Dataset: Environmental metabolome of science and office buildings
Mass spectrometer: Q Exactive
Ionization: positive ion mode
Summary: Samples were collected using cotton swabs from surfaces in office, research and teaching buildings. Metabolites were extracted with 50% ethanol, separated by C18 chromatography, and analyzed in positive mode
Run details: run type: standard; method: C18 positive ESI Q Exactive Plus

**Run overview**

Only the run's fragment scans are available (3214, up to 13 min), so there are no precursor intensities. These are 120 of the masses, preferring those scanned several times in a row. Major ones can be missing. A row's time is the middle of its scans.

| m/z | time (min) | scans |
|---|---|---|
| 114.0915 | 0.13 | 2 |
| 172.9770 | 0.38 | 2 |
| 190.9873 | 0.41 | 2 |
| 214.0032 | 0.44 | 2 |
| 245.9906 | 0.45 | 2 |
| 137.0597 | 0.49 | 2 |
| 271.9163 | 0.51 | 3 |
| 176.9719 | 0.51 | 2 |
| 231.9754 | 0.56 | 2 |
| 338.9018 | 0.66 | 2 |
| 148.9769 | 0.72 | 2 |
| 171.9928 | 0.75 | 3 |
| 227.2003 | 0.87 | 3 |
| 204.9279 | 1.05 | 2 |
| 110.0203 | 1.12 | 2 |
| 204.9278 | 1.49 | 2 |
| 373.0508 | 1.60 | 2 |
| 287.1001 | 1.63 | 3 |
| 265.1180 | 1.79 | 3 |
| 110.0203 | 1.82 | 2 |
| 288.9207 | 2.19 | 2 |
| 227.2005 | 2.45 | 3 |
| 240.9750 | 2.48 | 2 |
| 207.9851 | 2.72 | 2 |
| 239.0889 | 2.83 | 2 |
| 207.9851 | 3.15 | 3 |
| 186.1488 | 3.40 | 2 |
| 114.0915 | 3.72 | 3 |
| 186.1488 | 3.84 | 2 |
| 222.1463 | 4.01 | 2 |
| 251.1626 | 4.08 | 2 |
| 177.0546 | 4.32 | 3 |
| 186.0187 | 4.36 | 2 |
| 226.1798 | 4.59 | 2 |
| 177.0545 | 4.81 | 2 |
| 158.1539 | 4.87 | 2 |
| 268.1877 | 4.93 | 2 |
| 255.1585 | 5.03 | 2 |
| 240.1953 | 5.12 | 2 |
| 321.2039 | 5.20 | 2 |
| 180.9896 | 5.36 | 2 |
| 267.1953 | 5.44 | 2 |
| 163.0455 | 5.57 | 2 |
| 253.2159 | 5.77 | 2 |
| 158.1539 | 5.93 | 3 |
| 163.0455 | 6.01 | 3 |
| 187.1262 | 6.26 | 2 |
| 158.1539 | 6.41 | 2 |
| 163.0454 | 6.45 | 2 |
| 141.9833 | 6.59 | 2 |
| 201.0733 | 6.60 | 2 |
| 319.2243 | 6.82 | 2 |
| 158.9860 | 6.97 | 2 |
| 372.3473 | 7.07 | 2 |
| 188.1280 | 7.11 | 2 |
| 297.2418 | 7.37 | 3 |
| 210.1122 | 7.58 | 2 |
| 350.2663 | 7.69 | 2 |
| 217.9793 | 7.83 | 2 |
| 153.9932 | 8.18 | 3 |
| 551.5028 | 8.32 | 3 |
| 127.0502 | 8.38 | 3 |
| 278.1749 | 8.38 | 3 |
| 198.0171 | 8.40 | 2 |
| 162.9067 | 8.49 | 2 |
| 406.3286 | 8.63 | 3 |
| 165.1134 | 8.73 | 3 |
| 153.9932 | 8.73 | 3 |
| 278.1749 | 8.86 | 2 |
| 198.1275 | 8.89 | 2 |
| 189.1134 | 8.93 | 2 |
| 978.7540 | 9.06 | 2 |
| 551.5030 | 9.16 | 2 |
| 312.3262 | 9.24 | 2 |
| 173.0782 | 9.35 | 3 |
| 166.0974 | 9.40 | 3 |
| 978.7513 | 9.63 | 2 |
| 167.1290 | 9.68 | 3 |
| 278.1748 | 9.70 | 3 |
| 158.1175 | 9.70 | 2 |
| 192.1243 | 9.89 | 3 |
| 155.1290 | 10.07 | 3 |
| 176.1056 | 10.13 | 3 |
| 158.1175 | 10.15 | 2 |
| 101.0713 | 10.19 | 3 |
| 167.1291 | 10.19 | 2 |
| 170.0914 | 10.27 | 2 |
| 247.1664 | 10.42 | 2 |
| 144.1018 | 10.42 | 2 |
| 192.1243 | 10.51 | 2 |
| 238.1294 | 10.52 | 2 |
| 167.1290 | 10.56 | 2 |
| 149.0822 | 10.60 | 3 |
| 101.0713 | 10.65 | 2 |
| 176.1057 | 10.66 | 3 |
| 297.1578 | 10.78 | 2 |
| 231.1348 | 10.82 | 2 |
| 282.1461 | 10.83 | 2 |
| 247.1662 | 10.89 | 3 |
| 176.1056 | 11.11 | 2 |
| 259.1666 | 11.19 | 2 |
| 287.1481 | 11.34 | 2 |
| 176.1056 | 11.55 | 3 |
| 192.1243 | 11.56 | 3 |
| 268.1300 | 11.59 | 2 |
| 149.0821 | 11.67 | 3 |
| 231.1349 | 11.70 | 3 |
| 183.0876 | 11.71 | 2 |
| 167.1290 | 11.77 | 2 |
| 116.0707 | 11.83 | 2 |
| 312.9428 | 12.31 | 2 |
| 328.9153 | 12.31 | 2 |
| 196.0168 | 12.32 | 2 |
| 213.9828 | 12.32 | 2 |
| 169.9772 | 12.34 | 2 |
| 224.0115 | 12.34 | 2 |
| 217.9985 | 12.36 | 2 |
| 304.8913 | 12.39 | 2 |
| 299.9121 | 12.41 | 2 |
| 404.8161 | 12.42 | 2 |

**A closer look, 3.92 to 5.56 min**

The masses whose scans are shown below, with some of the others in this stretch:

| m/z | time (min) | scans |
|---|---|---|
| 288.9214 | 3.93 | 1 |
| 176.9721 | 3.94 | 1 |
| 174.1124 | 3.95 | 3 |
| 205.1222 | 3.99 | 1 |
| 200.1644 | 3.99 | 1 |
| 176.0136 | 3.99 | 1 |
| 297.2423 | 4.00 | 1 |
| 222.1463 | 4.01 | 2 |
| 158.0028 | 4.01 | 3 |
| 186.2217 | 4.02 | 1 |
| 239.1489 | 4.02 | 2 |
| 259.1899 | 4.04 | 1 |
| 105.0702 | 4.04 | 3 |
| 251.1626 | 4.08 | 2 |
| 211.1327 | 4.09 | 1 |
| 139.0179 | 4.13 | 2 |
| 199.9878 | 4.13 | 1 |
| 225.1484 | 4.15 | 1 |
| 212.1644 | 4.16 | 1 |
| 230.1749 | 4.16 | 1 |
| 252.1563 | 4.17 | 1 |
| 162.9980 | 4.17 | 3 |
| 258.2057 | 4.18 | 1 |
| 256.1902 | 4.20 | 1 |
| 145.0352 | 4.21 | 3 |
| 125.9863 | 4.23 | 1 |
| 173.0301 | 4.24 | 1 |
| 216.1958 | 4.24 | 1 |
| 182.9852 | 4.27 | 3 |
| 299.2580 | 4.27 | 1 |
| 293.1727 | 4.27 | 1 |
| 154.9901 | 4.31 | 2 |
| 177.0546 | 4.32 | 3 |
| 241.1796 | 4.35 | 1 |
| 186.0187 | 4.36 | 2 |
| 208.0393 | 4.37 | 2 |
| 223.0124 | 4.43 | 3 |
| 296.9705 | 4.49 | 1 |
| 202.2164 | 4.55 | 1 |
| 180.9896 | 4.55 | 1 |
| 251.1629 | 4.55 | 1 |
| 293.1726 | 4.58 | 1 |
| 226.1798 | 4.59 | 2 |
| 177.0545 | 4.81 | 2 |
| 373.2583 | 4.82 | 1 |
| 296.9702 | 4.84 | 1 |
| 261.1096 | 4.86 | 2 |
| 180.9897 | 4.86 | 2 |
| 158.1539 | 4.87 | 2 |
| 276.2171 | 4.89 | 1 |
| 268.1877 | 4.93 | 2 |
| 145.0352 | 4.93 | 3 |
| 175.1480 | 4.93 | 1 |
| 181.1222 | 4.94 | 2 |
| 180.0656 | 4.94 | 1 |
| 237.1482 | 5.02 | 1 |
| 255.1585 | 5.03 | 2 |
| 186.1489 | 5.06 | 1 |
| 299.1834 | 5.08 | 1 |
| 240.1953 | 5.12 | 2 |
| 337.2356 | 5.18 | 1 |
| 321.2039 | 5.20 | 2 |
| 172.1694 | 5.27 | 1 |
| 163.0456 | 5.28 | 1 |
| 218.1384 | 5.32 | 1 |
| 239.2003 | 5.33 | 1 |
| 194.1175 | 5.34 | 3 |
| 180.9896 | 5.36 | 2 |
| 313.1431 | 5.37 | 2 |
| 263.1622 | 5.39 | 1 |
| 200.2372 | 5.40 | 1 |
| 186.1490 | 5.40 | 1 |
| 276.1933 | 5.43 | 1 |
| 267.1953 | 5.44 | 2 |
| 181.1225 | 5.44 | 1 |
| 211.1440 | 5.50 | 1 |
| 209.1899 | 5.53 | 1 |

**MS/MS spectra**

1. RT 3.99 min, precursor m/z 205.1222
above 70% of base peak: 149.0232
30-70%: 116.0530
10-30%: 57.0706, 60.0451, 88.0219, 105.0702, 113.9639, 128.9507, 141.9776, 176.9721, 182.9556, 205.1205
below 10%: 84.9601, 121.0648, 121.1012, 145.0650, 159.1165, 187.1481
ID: Best ion formula, uncertain: C13H17O2+. Much of the strong signal is not assigned to this ion.

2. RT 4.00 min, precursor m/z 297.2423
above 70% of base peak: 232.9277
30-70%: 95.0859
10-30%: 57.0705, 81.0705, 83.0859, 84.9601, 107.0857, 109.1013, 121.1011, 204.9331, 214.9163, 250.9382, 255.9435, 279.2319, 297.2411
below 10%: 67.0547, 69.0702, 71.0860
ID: The ion is C18H33O3+.

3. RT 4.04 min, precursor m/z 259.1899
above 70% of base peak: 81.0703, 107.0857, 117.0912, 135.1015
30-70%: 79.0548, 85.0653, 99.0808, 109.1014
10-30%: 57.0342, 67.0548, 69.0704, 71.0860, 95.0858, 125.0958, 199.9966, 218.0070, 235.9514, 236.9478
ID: C14H27O4+; most likely C14H26O4 as [M+H]+. No structure assigned. Confidence 0.91.
Peaks: 57.0342 C3H5O+; 67.0548 C5H7+; 69.0704 C5H9+; 71.0860 C5H11+; 79.0548 C6H7+; 81.0703 C6H9+; 85.0653 C5H9O+; 95.0858 C7H11+; 99.0808 C6H11O+; 107.0857 C8H11+; 109.1014 C8H13+; 117.0912 C6H13O2+; 125.0958 C8H13O+; 135.1015 C6H15O3+

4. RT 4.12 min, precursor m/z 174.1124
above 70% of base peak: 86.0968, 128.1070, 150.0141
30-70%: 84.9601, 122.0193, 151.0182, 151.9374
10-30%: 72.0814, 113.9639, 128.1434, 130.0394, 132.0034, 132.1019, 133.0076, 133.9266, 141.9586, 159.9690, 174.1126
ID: C8H16NO3+; most likely C8H15NO3 as [M+H]+. No structure assigned.

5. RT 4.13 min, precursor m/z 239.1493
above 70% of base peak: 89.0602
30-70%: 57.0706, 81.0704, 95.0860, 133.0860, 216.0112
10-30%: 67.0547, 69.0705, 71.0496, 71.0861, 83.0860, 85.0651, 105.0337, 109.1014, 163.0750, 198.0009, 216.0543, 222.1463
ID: Best ion formula, uncertain: C10H23O6+. Confidence 0.68.
Peaks: 57.0706 C4H9+; 67.0547 C5H7+; 69.0705 C5H9+; 71.0496 C4H7O+; 71.0861 C5H11+; 81.0704 C6H9+; 83.0860 C6H11+; 85.0651 C5H9O+; 89.0602 C4H9O2+; 95.0860 C7H11+; 105.0337 C7H5O+; 109.1014 C8H13+; 133.0860 C6H13O3+

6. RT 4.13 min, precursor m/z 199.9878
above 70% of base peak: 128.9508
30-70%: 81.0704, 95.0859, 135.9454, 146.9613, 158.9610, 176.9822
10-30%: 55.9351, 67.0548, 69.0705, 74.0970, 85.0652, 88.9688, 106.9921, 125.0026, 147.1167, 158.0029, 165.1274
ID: Likely iron adduct ion: FeC5H8N2O3+. This scan alone may not settle the call. Confidence 0.95.

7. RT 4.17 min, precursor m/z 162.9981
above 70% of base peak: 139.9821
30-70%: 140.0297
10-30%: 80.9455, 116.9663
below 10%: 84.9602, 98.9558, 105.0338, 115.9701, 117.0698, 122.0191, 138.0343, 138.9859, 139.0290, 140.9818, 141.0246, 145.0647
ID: Reads as inorganic or metal-containing ion. Confidence 0.80.

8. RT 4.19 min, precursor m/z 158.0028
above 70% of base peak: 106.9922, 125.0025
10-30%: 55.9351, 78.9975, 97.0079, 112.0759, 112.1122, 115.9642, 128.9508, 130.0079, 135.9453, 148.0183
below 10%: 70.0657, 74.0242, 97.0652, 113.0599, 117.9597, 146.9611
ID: Losses from the precursor: CO to 130.0079. Formula: undetermined. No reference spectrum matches.

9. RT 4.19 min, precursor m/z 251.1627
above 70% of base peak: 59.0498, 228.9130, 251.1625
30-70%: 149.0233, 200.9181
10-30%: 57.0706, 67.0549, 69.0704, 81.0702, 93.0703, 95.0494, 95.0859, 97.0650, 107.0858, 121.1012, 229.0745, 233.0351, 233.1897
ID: Small ions: 121.1012 C9H13+, 107.0858 C8H11+, 97.0650 C6H9O+, 95.0859 C7H11+, 95.0494 C6H7O+, 93.0703 C7H9+, 81.0702 C6H9+, 69.0704 C5H9+, 67.0549 C5H7+, 59.0498 C3H7O+. Formula: undetermined. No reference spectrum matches.

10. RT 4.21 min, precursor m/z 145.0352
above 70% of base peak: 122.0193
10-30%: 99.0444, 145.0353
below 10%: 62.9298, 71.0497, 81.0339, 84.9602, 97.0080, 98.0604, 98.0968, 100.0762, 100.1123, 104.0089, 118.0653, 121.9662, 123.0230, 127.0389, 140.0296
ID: Formula: undetermined. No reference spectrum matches.

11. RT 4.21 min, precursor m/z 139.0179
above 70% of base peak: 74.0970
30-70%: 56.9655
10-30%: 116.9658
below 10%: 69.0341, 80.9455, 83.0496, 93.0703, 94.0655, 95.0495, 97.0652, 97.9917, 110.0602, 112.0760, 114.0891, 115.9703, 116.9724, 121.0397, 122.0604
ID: Formula: undetermined. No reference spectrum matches.

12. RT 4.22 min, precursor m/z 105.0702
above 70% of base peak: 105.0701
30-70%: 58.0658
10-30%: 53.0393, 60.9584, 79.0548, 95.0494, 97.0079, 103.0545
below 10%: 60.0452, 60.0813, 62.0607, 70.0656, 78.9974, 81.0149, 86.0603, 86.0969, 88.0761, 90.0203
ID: Small ions: 103.0545 C8H7+, 79.0548 C6H7+. Formula: undetermined. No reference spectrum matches.

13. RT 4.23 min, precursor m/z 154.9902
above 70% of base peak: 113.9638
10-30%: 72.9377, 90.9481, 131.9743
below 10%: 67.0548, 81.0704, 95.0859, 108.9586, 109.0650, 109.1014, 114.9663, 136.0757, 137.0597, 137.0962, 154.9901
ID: Reads as inorganic or metal-containing ion. Confidence 0.80.

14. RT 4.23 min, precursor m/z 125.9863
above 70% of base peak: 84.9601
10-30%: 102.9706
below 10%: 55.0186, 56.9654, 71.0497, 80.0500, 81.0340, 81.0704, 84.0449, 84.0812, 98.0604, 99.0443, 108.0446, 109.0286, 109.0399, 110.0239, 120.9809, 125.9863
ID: Likely calcium adduct ion: CaC3H4NO2+. Confidence 0.65.

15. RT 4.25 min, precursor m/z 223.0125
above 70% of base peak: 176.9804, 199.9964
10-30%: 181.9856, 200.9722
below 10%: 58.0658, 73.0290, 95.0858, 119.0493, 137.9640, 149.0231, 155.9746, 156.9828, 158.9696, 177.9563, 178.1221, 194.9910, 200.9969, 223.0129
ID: Reads as inorganic or metal-containing ion. This scan alone may not settle the call. Confidence 0.78.

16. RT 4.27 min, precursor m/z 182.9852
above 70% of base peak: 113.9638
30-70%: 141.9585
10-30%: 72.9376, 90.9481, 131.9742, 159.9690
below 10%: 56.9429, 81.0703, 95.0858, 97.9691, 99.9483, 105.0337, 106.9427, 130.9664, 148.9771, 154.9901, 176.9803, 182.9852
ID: Reads as inorganic or metal-containing ion. Confidence 0.80.

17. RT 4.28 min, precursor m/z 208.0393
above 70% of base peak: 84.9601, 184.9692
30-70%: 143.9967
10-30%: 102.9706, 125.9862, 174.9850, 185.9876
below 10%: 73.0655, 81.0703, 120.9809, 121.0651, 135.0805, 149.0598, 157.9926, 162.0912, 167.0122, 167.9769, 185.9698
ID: Likely calcium adduct ion: CaC7H10N3O2+. Confidence 0.66.

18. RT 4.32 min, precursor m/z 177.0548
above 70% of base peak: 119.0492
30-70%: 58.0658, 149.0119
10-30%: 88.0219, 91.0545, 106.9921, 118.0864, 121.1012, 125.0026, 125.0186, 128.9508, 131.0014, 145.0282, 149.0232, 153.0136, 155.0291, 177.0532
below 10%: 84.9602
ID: The ion is C10H9O3+.

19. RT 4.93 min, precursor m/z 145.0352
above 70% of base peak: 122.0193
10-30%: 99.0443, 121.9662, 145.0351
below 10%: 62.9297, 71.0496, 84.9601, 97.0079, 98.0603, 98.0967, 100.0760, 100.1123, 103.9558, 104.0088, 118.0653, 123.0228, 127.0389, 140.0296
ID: Formula: undetermined. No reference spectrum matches.

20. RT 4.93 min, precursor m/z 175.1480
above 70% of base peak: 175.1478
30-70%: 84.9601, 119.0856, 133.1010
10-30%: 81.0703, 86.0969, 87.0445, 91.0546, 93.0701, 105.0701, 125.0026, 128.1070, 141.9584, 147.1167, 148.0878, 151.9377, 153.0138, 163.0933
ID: Losses from the precursor: C2H4 to 147.1167, C3H6 to 133.1010, C4H8 to 119.0856. Small ions: 147.1167 C11H15+, 133.1010 C10H13+, 119.0856 C9H11+, 105.0701 C8H9+, 93.0701 C7H9+, 91.0546 C7H7+, 81.0703 C6H9+. Commonly read as 91.0546 (benzyl or tropylium), though other structures fit. Formula: undetermined. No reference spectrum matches.

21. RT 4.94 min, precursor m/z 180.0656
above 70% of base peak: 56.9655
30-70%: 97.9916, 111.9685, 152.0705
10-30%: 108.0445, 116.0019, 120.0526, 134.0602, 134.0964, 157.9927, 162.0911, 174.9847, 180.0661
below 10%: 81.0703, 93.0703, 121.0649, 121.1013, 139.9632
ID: Best ion formula, uncertain: C9H10NO3+. This spectrum alone may not be enough to confirm it. Much of the strong signal is not assigned to this ion.

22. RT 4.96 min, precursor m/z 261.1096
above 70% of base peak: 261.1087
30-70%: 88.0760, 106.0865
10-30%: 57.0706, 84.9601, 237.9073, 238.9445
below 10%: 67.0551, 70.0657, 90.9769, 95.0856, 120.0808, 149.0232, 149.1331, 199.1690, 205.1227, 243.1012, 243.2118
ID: Best ion formula, uncertain: C13H18NaO4+. Another ion of the same compound would help confirm this.

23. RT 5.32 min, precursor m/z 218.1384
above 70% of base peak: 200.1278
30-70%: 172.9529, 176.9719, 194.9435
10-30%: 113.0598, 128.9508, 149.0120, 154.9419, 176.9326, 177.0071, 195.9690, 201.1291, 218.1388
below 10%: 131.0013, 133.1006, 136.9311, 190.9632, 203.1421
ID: The ion is C10H20NO4+.

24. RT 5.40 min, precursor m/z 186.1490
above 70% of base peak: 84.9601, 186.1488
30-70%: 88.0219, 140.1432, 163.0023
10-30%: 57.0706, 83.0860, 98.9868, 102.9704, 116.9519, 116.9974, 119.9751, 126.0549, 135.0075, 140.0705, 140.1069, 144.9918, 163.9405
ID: C10H20NO2+; most likely C10H19NO2 as [M+H]+. No structure assigned.

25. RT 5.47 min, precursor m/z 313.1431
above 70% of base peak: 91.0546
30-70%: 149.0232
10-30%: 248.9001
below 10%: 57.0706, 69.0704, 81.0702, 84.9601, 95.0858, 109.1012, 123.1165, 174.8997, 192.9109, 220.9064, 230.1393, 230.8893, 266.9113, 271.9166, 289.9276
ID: [M+H]+ of C19H20O4: Benzyl butyl phthalate, CCCCOC(=O)c1ccccc1C(=O)OCc1ccccc1, or an isomer much like it. Confidence 0.94. Class: Benzene and substituted derivatives.
Peaks: 57.0706 C4H9+; 81.0702 C6H9+; 91.0546 C7H7+; 149.0232 C8H5O3+
Ranked candidates for C19H20O4 [M+H]+: 45% Benzyl butyl phthalate, CCCCOC(=O)c1ccccc1C(=O)OCc1ccccc1; 55% something else

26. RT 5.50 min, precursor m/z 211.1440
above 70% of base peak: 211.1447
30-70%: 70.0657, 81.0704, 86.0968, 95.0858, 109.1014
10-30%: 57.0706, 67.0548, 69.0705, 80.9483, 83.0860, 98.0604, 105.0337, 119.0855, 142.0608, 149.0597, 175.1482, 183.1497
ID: The ion is C11H19N2O2+. Confidence 1.00. Class: Carboxylic acids and derivatives.
Peaks: 57.0706 C4H9+; 67.0548 C5H7+; 69.0705 C5H9+; 70.0657 C4H8N+; 81.0704 C6H9+; 83.0860 C6H11+; 86.0968 C5H12N+; 95.0858 C7H11+; 98.0604 C5H8NO+; 105.0337 C7H5O+; 109.1014 C8H13+; 119.0855 C9H11+ (C2H8N2O2 lost); 183.1497 C10H19N2O+ (CO lost); 211.1447 precursor

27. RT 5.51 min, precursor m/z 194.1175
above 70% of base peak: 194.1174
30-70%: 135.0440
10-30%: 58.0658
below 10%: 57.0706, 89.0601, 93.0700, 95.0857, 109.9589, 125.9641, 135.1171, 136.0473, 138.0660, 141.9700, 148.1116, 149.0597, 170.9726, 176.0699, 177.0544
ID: The ion is C11H16NO2+. Confidence 0.97.
Peaks: 58.0658 C3H8N+; 135.0440 C8H7O2+ (C3H9N lost); 148.1116 C10H14N+ (CH2O2 lost); 194.1174 precursor

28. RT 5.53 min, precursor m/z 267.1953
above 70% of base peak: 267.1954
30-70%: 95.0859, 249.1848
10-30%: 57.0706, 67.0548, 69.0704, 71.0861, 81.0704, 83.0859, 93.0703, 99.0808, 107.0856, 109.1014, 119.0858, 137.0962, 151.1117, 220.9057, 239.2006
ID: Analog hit: FA 18:3;O | [M+H]+ | delta -28.0313 | -C2H4. So [M+H]+ of C16H26O3. Most simply C2H4 fewer (chain two carbons shorter), position undetermined. The link is tentative.
Peaks: 57.0706 C4H9+; 67.0548 C5H7+; 69.0704 C5H9+; 71.0861 C5H11+; 81.0704 C6H9+; 83.0859 C6H11+; 93.0703 C7H9+; 95.0859 C7H11+; 99.0808 C6H11O+; 107.0856 C8H11+; 109.1014 C8H13+; 119.0858 C9H11+; 137.0962 C9H13O+; 151.1117 C10H15O+; 249.1848 C16H25O2+ (H2O lost); 267.1954 precursor

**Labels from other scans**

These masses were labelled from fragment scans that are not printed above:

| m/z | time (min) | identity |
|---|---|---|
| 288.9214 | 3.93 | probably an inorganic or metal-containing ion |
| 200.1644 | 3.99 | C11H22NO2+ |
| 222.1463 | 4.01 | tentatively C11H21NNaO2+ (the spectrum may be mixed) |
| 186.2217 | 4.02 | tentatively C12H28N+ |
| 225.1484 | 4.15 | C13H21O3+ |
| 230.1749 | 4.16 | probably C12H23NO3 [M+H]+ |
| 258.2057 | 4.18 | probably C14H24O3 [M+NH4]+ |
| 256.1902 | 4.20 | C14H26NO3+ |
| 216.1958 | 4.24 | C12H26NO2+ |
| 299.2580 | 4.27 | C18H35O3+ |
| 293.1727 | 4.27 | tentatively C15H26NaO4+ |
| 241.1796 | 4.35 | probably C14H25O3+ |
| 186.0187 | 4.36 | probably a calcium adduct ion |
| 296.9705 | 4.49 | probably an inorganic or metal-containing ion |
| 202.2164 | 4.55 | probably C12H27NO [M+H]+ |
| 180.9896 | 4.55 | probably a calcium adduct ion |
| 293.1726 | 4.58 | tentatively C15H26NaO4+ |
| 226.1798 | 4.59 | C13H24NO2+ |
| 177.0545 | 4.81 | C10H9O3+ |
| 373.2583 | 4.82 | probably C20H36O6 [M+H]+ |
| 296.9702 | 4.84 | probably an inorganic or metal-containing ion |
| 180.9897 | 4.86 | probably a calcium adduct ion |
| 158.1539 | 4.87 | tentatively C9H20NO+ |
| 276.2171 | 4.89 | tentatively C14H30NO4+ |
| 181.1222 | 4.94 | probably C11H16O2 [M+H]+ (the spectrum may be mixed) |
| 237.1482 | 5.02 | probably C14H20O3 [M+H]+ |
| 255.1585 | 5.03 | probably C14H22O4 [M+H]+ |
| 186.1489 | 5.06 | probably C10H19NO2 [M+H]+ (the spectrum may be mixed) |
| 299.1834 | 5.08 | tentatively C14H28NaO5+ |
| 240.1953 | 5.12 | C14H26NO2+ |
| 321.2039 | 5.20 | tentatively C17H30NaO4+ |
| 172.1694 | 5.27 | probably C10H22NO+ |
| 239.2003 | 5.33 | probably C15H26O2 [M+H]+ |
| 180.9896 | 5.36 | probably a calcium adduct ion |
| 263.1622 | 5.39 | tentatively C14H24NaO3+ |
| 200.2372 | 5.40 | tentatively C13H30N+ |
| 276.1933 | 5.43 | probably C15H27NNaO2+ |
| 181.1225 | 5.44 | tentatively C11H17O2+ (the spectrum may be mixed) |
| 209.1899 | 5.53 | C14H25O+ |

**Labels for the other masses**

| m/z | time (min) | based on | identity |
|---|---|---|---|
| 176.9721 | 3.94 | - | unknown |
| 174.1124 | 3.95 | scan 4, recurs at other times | probably C8H15NO3 [M+H]+ (perhaps background, or a peak's tail) |
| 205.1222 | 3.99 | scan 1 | tentatively C13H17O2+ (the spectrum may be mixed) |
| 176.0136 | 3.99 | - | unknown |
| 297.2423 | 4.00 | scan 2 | probably C18H33O3+ |
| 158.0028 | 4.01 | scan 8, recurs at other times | unknown (perhaps background, or a peak's tail) |
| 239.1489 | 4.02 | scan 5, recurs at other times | tentatively C10H23O6+ (perhaps background, or a peak's tail) |
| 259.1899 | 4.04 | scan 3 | probably C14H26O4 [M+H]+ |
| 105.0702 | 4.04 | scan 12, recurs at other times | unknown (perhaps background, or a peak's tail) |
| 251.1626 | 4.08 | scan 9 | unknown |
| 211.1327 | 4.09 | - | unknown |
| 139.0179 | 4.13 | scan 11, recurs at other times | unknown (perhaps background, or a peak's tail) |
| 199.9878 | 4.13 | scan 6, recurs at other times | probably an iron adduct ion (perhaps background, or a peak's tail) |
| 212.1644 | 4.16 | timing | probably [M+H-H2O]+ of the molecule that gives 230.1749 (C12H23NO3) |
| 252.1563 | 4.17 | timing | probably [M+Na]+ of the molecule that gives 230.1749 (C12H23NO3) |
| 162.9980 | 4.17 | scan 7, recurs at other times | probably an inorganic or metal-containing ion (perhaps background, or a peak's tail) |
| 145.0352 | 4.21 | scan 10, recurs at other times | unknown (perhaps background, or a peak's tail) |
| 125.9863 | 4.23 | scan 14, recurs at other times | probably a calcium adduct ion (perhaps background, or a peak's tail) |
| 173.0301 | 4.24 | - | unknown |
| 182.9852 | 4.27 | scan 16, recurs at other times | probably an inorganic or metal-containing ion (perhaps background, or a peak's tail) |
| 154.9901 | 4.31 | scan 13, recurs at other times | probably an inorganic or metal-containing ion (perhaps background, or a peak's tail) |
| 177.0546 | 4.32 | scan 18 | probably C10H9O3+ |
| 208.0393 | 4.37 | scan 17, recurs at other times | probably a calcium adduct ion (perhaps background, or a peak's tail) |
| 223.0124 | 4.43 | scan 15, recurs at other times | probably an inorganic or metal-containing ion (perhaps background, or a peak's tail) |
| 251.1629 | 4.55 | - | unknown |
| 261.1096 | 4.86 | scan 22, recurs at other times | tentatively C13H18NaO4+ (perhaps background, or a peak's tail) |
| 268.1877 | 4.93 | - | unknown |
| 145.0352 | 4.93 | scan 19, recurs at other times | unknown (perhaps background, or a peak's tail) |
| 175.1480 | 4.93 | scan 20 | unknown |
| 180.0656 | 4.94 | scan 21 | tentatively C9H10NO3+ (the spectrum may be mixed) |
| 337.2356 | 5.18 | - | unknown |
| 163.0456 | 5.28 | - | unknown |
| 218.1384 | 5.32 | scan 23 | probably C10H20NO4+ |
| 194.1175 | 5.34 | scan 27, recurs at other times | C11H16NO2+ (perhaps background, or a peak's tail) |
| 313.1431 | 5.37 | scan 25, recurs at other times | Benzyl butyl phthalate or an isomer, C19H20O4 [M+H]+, usually a lab contaminant (perhaps background, or a peak's tail) |
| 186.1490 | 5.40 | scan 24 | probably C10H19NO2 [M+H]+ |
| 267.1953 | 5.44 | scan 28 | probably C16H26O3 [M+H]+ |
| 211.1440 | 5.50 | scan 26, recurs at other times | C11H19N2O2+ (perhaps background, or a peak's tail) |

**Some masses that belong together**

- At 4.16 min, 3 masses probably come from one molecule, C12H23NO3: 230.1749 [M+H]+, 252.1563 [M+Na]+ and 212.1644 [M+H-H2O]+.